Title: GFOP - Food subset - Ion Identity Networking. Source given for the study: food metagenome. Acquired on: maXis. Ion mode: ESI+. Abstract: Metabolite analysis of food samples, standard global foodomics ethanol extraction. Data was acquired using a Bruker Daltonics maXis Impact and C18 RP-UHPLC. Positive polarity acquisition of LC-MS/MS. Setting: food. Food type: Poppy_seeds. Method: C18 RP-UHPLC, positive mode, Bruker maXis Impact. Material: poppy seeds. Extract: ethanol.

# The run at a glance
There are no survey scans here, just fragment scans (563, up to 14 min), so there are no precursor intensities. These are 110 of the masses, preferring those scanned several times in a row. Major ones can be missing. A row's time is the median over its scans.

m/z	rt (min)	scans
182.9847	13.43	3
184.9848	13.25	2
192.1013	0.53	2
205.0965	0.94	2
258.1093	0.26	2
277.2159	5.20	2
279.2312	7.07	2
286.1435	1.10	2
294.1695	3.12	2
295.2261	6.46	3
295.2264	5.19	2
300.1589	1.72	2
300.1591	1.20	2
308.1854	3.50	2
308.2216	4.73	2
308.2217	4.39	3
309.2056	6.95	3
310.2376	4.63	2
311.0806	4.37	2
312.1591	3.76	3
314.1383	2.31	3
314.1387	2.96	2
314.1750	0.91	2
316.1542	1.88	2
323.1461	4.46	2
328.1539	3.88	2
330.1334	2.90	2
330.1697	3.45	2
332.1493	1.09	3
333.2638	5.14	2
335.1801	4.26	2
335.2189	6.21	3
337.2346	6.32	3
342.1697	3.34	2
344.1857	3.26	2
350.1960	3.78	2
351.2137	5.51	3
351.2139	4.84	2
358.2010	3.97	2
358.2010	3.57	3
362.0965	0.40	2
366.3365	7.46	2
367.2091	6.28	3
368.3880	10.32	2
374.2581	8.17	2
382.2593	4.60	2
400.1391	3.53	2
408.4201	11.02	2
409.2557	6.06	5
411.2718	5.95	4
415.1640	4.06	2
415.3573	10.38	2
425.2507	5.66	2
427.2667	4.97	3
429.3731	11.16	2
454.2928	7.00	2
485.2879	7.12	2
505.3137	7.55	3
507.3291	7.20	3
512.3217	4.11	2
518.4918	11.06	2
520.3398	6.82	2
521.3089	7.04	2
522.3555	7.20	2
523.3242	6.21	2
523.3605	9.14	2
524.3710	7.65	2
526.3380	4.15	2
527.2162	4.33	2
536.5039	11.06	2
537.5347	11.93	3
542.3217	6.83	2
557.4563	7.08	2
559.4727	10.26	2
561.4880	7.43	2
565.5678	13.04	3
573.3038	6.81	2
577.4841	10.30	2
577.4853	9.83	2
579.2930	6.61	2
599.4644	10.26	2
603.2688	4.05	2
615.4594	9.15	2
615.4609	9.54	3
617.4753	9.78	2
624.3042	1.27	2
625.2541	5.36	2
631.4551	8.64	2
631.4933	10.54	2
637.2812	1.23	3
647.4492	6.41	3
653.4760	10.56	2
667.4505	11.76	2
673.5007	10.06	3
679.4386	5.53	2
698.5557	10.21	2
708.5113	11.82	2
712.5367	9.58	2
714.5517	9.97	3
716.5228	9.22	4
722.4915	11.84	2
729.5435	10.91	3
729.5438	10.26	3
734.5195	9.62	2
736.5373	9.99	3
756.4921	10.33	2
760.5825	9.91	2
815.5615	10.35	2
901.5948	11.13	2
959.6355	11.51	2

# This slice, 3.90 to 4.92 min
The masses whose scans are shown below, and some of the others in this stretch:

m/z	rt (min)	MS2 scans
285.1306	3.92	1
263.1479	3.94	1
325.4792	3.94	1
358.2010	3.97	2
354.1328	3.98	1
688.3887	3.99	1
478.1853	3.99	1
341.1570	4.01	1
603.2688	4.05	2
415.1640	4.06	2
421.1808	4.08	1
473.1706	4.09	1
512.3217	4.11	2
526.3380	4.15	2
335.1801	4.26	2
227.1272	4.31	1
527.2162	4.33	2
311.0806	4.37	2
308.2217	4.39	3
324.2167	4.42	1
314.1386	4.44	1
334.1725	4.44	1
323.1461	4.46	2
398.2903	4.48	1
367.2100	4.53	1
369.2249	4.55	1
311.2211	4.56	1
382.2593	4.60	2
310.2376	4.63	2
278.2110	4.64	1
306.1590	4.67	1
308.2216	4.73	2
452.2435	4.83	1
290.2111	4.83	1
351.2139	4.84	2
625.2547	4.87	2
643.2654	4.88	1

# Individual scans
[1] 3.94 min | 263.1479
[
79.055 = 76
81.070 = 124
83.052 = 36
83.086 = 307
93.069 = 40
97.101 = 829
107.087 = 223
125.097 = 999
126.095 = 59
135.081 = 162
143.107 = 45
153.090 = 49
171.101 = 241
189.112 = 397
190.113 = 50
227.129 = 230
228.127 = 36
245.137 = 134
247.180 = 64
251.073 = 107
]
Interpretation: Losses from the precursor: H2O to 245.137. Fragments with one fitting formula: 97.101 C7H13+, 83.086 C6H11+, 81.070 C6H9+. Formula: undetermined. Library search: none.

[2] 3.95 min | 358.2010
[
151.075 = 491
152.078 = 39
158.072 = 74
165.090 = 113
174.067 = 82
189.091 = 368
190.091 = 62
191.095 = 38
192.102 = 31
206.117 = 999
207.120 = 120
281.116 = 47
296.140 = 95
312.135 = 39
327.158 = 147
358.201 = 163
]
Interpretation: C21H27NO4, seen as [M+H]+. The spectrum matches Laudanosine, COc1ccc(CC2c3cc(OC)c(OC)cc3CCN2C)cc1OC (MSI level 2).
Annotated peaks: 358.201 = precursor | 327.158 = C20H23O4+ | 281.116 = C18H17O3+ | 206.117 = C12H16NO2+ (piece *C1c2cc(OC)c(OC)cc2CCN1C) | 192.102 = C11H14NO2+ | 189.091 = C12H13O2+ | 165.090 = C10H13O2+ | 151.075 = C9H11O2+ (piece *Cc1ccc(OC)c(OC)c1)

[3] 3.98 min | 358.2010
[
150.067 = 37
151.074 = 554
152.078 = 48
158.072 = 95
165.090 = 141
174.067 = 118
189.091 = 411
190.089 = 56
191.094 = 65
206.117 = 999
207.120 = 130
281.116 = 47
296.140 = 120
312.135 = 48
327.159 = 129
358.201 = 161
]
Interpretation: Laudanosine, C21H27NO4, [M+H]+, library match (level 2). SMILES O(C)c1cc2c(cc1OC)C(Cc1ccc(OC)c(OC)c1)N(C)CC2.
Annotated peaks: 358.201 = precursor | 327.159 = C20H23O4+ | 296.140 = C19H20O3+• | 281.116 = C18H17O3+ | 206.117 = C12H16NO2+ (piece *C1c2cc(OC)c(OC)cc2CCN1C) | 189.091 = C12H13O2+ | 174.067 = C11H10O2+• | 165.090 = C10H13O2+ | 151.074 = C9H11O2+ (piece *Cc1ccc(OC)c(OC)c1)

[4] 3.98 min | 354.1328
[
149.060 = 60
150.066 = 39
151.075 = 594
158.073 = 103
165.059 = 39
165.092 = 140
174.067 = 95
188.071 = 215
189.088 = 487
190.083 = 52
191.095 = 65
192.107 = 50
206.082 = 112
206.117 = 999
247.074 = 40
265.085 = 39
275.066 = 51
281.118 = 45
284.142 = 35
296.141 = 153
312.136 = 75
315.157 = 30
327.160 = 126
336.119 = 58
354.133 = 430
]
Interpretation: Best ion formula, uncertain: C20H20NO5+. Confidence 0.84.
Annotated peaks: 354.133 = precursor | 296.141 = C19H20O3+• | 247.074 = C17H11O2+ | 206.117 = C12H16NO2+ | 188.071 = C11H10NO2+ | 158.073 = C11H10O+• | 151.075 = C9H11O2+ | 149.060 = C9H9O2+

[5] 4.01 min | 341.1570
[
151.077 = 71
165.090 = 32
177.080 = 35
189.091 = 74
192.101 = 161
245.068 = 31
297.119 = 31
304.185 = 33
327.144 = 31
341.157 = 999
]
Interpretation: Best ion formula, uncertain: C17H25O7+. May be an in-source fragment.

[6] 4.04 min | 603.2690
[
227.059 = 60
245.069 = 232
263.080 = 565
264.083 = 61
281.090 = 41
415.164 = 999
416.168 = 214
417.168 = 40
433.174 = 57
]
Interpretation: Candidate ion formulas, none certain: C34H39N2O8+ 0.09. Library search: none.

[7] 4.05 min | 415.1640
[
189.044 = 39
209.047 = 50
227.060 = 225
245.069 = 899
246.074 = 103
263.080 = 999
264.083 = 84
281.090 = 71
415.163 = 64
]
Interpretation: Candidate ion formulas, none certain: C17H27N4O6S+ 0.12. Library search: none.

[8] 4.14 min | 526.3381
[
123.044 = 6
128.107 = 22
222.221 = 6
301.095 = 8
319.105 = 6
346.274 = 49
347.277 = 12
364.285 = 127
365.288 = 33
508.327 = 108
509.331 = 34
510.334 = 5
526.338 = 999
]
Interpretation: Likely formula C28H47NO8 ([M+H]+, ion C28H48NO8+). Confidence 0.94.
Annotated peaks: 526.338 = precursor | 508.327 = C28H46NO7+ | 364.285 = C22H38NO3+ | 346.274 = C22H36NO2+ | 222.221 = C15H28N+ | 128.107 = C7H14NO+ | 123.044 = C7H7O2+

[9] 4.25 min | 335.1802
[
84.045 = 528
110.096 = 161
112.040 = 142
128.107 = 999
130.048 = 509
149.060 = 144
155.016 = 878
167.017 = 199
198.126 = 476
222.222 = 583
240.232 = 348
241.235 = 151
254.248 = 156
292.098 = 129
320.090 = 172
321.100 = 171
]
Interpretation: Fragments with one fitting formula: 128.107 C7H14NO+, 112.040 C5H6NO2+, 110.096 C7H12N+, 84.045 C4H6NO+. Possible markers: 84.045 (glutamate or glutamine fragment). Formula: undetermined. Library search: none.

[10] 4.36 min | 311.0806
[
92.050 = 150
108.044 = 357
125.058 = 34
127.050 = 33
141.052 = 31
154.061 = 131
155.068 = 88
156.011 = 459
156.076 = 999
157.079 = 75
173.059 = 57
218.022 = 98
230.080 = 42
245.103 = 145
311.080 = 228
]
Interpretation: [M+H]+ of C12H14N4O4S, probably Sulfadimethoxine, COc1cc(NS(=O)(=O)c2ccc(N)cc2)nc(OC)n1. Confidence 0.79. Class: Benzene and substituted derivatives.
Possible structures for C12H14N4O4S [M+H]+ (probability): Sulfadimethoxine, COc1cc(NS(=O)(=O)c2ccc(N)cc2)nc(OC)n1, p=0.79 | sulphamoprine, COc1cc(OC)nc(NS(=O)(=O)c2ccc(N)cc2)n1, p=0.09 | Sulfadoxine, COc1ncnc(NS(=O)(=O)c2ccc(N)cc2)c1OC, p=0.05 | none of these, p=0.07
Annotated peaks: 311.080 = precursor | 245.103 = C12H13N4O2+ | 218.022 = C6H8N3O4S+ (piece *S(=O)(=O)Nc1cc(OC)nc(OC)n1) | 156.076 = C6H10N3O2+ (piece *Nc1cc(OC)nc(OC)n1) | 156.011 = C6H6NO2S+ (piece *S(=O)(=O)c1ccc(N)cc1) | 154.061 = C6H8N3O2+ (piece *Nc1cc(OC)nc(OC)n1) | 108.044 = C6H6NO+ | 92.050 = C6H6N+ (piece *c1ccc(N)cc1)

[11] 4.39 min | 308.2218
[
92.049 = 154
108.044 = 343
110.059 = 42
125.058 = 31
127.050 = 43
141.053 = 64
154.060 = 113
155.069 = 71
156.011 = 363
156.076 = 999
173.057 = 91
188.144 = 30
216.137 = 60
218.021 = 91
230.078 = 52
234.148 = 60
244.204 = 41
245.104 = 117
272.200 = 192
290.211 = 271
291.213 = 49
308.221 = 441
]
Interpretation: Likely formula C18H29NO3 ([M+H]+, ion C18H30NO3+). Much of the strong signal is not assigned to this ion.

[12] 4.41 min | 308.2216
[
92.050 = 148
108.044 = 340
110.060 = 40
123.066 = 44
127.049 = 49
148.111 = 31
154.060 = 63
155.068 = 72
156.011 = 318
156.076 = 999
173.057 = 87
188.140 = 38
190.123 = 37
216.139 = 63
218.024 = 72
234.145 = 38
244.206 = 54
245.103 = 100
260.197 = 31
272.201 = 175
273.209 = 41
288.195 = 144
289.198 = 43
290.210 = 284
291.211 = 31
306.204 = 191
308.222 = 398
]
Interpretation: Likely formula C18H29NO3 ([M+H]+, ion C18H30NO3+).

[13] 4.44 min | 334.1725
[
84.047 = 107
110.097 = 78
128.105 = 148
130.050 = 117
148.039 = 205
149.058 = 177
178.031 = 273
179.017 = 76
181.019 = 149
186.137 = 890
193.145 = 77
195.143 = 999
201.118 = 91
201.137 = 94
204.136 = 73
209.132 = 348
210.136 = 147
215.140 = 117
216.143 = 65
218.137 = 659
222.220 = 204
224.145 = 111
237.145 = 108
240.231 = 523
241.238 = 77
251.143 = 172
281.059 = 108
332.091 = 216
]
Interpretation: Fragments with one fitting formula: 130.050 C5H8NO3+, 110.097 C7H12N+. Formula: undetermined. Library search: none.

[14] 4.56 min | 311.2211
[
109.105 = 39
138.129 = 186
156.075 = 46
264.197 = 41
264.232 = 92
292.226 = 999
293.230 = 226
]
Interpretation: Best ion formula, uncertain: C18H31O4+. The call may need more than this one scan. Much of the strong signal is not assigned to this ion.

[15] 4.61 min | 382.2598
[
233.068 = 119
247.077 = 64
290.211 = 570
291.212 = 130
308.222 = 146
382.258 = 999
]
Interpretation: Likely formula C21H35NO5 ([M+H]+, ion C21H36NO5+). This scan alone may not settle the call. Confidence 0.81.
Annotated peaks: 382.258 = precursor | 308.222 = C18H30NO3+ | 290.211 = C18H28NO2+

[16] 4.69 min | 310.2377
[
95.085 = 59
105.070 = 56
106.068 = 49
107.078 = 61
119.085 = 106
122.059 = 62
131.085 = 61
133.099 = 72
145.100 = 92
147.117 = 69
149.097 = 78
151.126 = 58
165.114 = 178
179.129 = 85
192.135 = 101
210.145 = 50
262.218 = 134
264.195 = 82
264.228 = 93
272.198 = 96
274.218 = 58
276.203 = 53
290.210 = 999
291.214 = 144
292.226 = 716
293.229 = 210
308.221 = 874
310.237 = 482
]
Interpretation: Likely formula C18H31NO3 ([M+H]+, ion C18H32NO3+).

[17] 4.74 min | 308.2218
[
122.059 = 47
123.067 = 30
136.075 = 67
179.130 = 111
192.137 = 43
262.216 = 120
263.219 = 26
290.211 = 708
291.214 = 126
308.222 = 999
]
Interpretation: Likely formula C18H29NO3 ([M+H]+, ion C18H30NO3+). Confidence 1.00.
Annotated peaks: 308.222 = precursor | 290.211 = C18H28NO2+ | 262.216 = C17H28NO+ | 192.137 = C12H18NO+ | 179.130 = C11H17NO+• | 136.075 = C8H10NO+ | 122.059 = C7H8NO+

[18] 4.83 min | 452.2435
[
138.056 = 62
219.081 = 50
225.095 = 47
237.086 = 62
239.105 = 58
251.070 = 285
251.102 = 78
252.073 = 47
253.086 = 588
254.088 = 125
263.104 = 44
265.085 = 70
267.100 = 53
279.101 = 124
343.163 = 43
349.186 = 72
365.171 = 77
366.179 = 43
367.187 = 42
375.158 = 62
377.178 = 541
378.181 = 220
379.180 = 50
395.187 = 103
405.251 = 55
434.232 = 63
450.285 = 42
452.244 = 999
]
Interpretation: Best ion formula, uncertain: C27H34NO5+. Confidence 0.56.
Annotated peaks: 452.244 = precursor | 434.232 = C27H32NO4+ | 375.158 = C24H23O4+ | 349.186 = C19H27NO5+• | 279.101 = C18H15O3+ | 267.100 = C17H15O3+ | 265.085 = C17H13O3+ | 253.086 = C16H13O3+ | 251.070 = C16H11O3+

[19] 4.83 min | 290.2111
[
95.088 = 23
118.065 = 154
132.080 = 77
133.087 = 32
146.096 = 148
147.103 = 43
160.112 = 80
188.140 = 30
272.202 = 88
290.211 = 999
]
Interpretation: Likely formula C18H27NO2 ([M+H]+, ion C18H28NO2+). Confidence 0.87.
Annotated peaks: 290.211 = precursor | 160.112 = C11H14N+ | 147.103 = C10H13N+• | 146.096 = C10H12N+ | 132.080 = C9H10N+ | 118.065 = C8H8N+

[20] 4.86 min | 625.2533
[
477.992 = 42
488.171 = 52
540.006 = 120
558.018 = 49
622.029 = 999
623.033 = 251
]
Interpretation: Best ion formula, uncertain: C36H37N2O8+. Much of the strong signal is not assigned to this ion.

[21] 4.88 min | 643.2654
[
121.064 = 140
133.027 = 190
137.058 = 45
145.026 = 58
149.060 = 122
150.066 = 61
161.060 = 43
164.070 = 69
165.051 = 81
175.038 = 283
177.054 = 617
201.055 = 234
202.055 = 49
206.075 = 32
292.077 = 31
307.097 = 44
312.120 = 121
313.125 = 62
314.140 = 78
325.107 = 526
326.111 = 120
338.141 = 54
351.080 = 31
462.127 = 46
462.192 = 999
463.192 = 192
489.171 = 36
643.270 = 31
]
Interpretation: Tentatively Cannabisin E, COc1cc(C(O)C(Oc2ccc(C=CC(=O)NCCc3ccc(O)cc3)cc2OC)C(=O)NCCc2ccc(O)cc2)ccc1O (C36H38N2O9, [M+H]+). Confidence 0.59.
Possible structures for C36H38N2O9 [M+H]+ (probability): Cannabisin E, COc1cc(C(O)C(Oc2ccc(C=CC(=O)NCCc3ccc(O)cc3)cc2OC)C(=O)NCCc2ccc(O)cc2)ccc1O, p=0.59 | COc1cc(C=CC(=O)NCCc2ccc(O)cc2)cc(OC(C(=O)NCCc2ccc(O)cc2)C(O)c2ccc(O)c(OC)c2)c1, p=0.11 | none of these, p=0.30
Annotated peaks: 643.270 = precursor | 325.107 = C19H17O5+ | 313.125 = C10H21N2O9+ | 312.120 = C15H20O7+• | 307.097 = C19H15O4+ | 202.055 = C4H12NO8+ | 177.054 = C10H9O3+ | 175.038 = C10H7O3+ | 164.070 = C9H10NO2+ | 161.060 = C10H9O2+ | 149.060 = C9H9O2+ | 121.064 = C8H9O+

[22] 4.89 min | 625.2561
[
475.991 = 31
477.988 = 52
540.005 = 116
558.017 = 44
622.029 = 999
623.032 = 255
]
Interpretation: Best ion formula, uncertain: C36H37N2O8+. Much of the strong signal is not assigned to this ion.

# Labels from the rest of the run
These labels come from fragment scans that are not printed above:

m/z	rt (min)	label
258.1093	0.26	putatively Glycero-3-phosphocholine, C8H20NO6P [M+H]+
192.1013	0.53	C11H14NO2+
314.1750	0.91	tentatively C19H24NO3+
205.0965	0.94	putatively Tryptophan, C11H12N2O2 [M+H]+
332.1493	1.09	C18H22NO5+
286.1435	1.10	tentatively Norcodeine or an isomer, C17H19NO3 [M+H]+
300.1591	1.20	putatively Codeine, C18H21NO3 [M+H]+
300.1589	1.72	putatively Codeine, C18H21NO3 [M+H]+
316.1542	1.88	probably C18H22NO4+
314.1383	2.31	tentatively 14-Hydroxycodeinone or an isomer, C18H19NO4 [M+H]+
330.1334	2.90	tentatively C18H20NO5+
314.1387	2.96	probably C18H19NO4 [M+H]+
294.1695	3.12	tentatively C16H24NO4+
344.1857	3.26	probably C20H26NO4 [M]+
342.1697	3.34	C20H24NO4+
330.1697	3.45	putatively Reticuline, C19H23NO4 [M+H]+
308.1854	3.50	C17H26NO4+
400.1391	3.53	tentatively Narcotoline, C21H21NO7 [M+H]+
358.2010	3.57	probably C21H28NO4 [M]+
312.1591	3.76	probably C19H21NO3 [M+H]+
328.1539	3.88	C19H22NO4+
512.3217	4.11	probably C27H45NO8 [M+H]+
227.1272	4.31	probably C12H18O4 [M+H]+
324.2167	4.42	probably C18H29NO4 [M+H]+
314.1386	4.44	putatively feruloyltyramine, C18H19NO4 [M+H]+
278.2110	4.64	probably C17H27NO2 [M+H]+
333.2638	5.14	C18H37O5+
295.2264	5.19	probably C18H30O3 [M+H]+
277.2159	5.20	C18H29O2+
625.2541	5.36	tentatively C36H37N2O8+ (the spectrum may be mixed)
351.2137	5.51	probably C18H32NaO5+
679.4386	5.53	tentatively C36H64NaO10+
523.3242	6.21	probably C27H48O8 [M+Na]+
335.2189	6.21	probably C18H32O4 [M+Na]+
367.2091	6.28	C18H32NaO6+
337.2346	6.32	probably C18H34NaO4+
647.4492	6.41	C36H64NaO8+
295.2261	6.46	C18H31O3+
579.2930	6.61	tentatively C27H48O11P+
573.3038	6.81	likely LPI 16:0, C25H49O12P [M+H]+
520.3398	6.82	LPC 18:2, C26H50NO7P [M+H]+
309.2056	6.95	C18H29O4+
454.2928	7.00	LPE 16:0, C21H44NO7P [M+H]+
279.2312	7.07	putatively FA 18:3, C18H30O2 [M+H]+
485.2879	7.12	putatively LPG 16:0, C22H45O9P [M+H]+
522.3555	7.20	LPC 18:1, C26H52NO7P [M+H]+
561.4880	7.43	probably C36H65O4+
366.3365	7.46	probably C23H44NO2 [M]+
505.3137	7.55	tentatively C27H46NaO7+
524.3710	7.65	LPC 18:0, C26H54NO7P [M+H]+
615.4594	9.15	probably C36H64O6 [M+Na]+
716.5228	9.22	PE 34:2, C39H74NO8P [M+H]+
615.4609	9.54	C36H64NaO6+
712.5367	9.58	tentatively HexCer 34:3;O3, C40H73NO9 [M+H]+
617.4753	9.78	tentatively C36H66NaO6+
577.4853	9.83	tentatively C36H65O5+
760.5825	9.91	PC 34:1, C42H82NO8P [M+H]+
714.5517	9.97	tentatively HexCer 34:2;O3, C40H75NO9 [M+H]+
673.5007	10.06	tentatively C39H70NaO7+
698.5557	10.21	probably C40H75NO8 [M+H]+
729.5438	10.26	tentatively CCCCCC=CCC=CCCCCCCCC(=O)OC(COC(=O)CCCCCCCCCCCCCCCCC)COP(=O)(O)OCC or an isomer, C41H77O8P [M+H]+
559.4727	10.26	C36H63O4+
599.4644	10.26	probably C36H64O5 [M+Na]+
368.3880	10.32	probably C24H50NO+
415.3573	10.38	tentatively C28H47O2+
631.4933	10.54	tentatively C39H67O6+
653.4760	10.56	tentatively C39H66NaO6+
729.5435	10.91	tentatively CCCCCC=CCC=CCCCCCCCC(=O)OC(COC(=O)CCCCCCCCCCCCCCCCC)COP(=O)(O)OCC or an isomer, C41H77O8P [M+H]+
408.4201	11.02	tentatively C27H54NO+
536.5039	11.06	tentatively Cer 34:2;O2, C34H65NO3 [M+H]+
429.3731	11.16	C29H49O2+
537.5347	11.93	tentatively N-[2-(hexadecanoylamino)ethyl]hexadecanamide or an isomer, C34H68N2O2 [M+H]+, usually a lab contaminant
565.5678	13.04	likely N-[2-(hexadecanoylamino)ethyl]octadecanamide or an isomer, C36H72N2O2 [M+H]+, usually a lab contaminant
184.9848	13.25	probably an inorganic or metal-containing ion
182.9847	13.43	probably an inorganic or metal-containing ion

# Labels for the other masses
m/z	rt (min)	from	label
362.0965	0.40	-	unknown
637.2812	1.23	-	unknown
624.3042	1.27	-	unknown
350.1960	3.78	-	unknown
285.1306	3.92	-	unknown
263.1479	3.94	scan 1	unknown
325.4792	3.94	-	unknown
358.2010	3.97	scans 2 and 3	putatively Laudanosine, C21H27NO4 [M+H]+
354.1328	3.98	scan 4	tentatively C20H20NO5+
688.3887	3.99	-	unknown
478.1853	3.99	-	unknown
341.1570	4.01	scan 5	tentatively C17H25O7+
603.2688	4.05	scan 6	unknown
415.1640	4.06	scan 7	unknown
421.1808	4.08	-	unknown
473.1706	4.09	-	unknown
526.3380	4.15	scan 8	probably C28H47NO8 [M+H]+
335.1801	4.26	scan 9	unknown
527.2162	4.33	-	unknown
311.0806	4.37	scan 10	likely Sulfadimethoxine, C12H14N4O4S [M+H]+, often an added standard
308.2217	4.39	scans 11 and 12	probably C18H29NO3 [M+H]+ (the spectrum may be mixed)
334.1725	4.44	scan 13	unknown
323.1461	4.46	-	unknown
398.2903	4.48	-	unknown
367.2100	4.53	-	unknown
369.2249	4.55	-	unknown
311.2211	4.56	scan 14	tentatively C18H31O4+ (the spectrum may be mixed)
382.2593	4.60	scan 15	probably C21H35NO5 [M+H]+
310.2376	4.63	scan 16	probably C18H31NO3 [M+H]+
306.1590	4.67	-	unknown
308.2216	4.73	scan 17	probably C18H29NO3 [M+H]+
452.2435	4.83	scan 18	tentatively C27H34NO5+
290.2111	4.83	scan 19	probably C18H27NO2 [M+H]+
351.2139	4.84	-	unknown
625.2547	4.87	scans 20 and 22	tentatively C36H37N2O8+ (the spectrum may be mixed)
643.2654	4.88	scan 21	tentatively Cannabisin E, C36H38N2O9 [M+H]+
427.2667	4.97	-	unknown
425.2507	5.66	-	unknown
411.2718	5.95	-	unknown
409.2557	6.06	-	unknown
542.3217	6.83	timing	probably [M+Na]+ of the molecule that gives 520.3398 (LPC 18:2)
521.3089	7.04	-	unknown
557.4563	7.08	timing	probably [2M+H]+ of the molecule that gives 279.2312 (putatively FA 18:3)
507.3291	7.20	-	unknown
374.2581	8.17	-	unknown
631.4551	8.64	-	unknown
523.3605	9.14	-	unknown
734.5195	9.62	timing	probably [M+Na]+ of the molecule that gives 712.5367 (tentatively HexCer 34:3;O3)
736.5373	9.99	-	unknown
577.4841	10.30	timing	probably [M+H]+ of the molecule that gives 599.4644 (C36H64O5)
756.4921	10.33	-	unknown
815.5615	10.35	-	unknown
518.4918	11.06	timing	probably [M+H-H2O]+ of the molecule that gives 536.5039 (tentatively Cer 34:2;O2)
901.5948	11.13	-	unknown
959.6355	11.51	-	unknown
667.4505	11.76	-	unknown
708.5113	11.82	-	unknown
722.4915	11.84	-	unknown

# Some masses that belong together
- At 6.82 min, 2 masses probably come from one molecule, LPC 18:2 (C26H50NO7P): 520.3398 [M+H]+ and 542.3217 [M+Na]+.
- At 7.07 min, 2 masses probably come from one molecule, putatively FA 18:3 (C18H30O2): 279.2312 [M+H]+ and 557.4563 [2M+H]+.
- At 9.58 min, 2 masses probably come from one molecule, tentatively HexCer 34:3;O3 (C40H73NO9): 712.5367 [M+H]+ and 734.5195 [M+Na]+.
- At 10.26 min, 2 masses probably come from one molecule, C36H64O5: 599.4644 [M+Na]+ and 577.4841 [M+H]+.
- At 11.06 min, 2 masses probably come from one molecule, tentatively Cer 34:2;O2 (C34H65NO3): 536.5039 [M+H]+ and 518.4918 [M+H-H2O]+.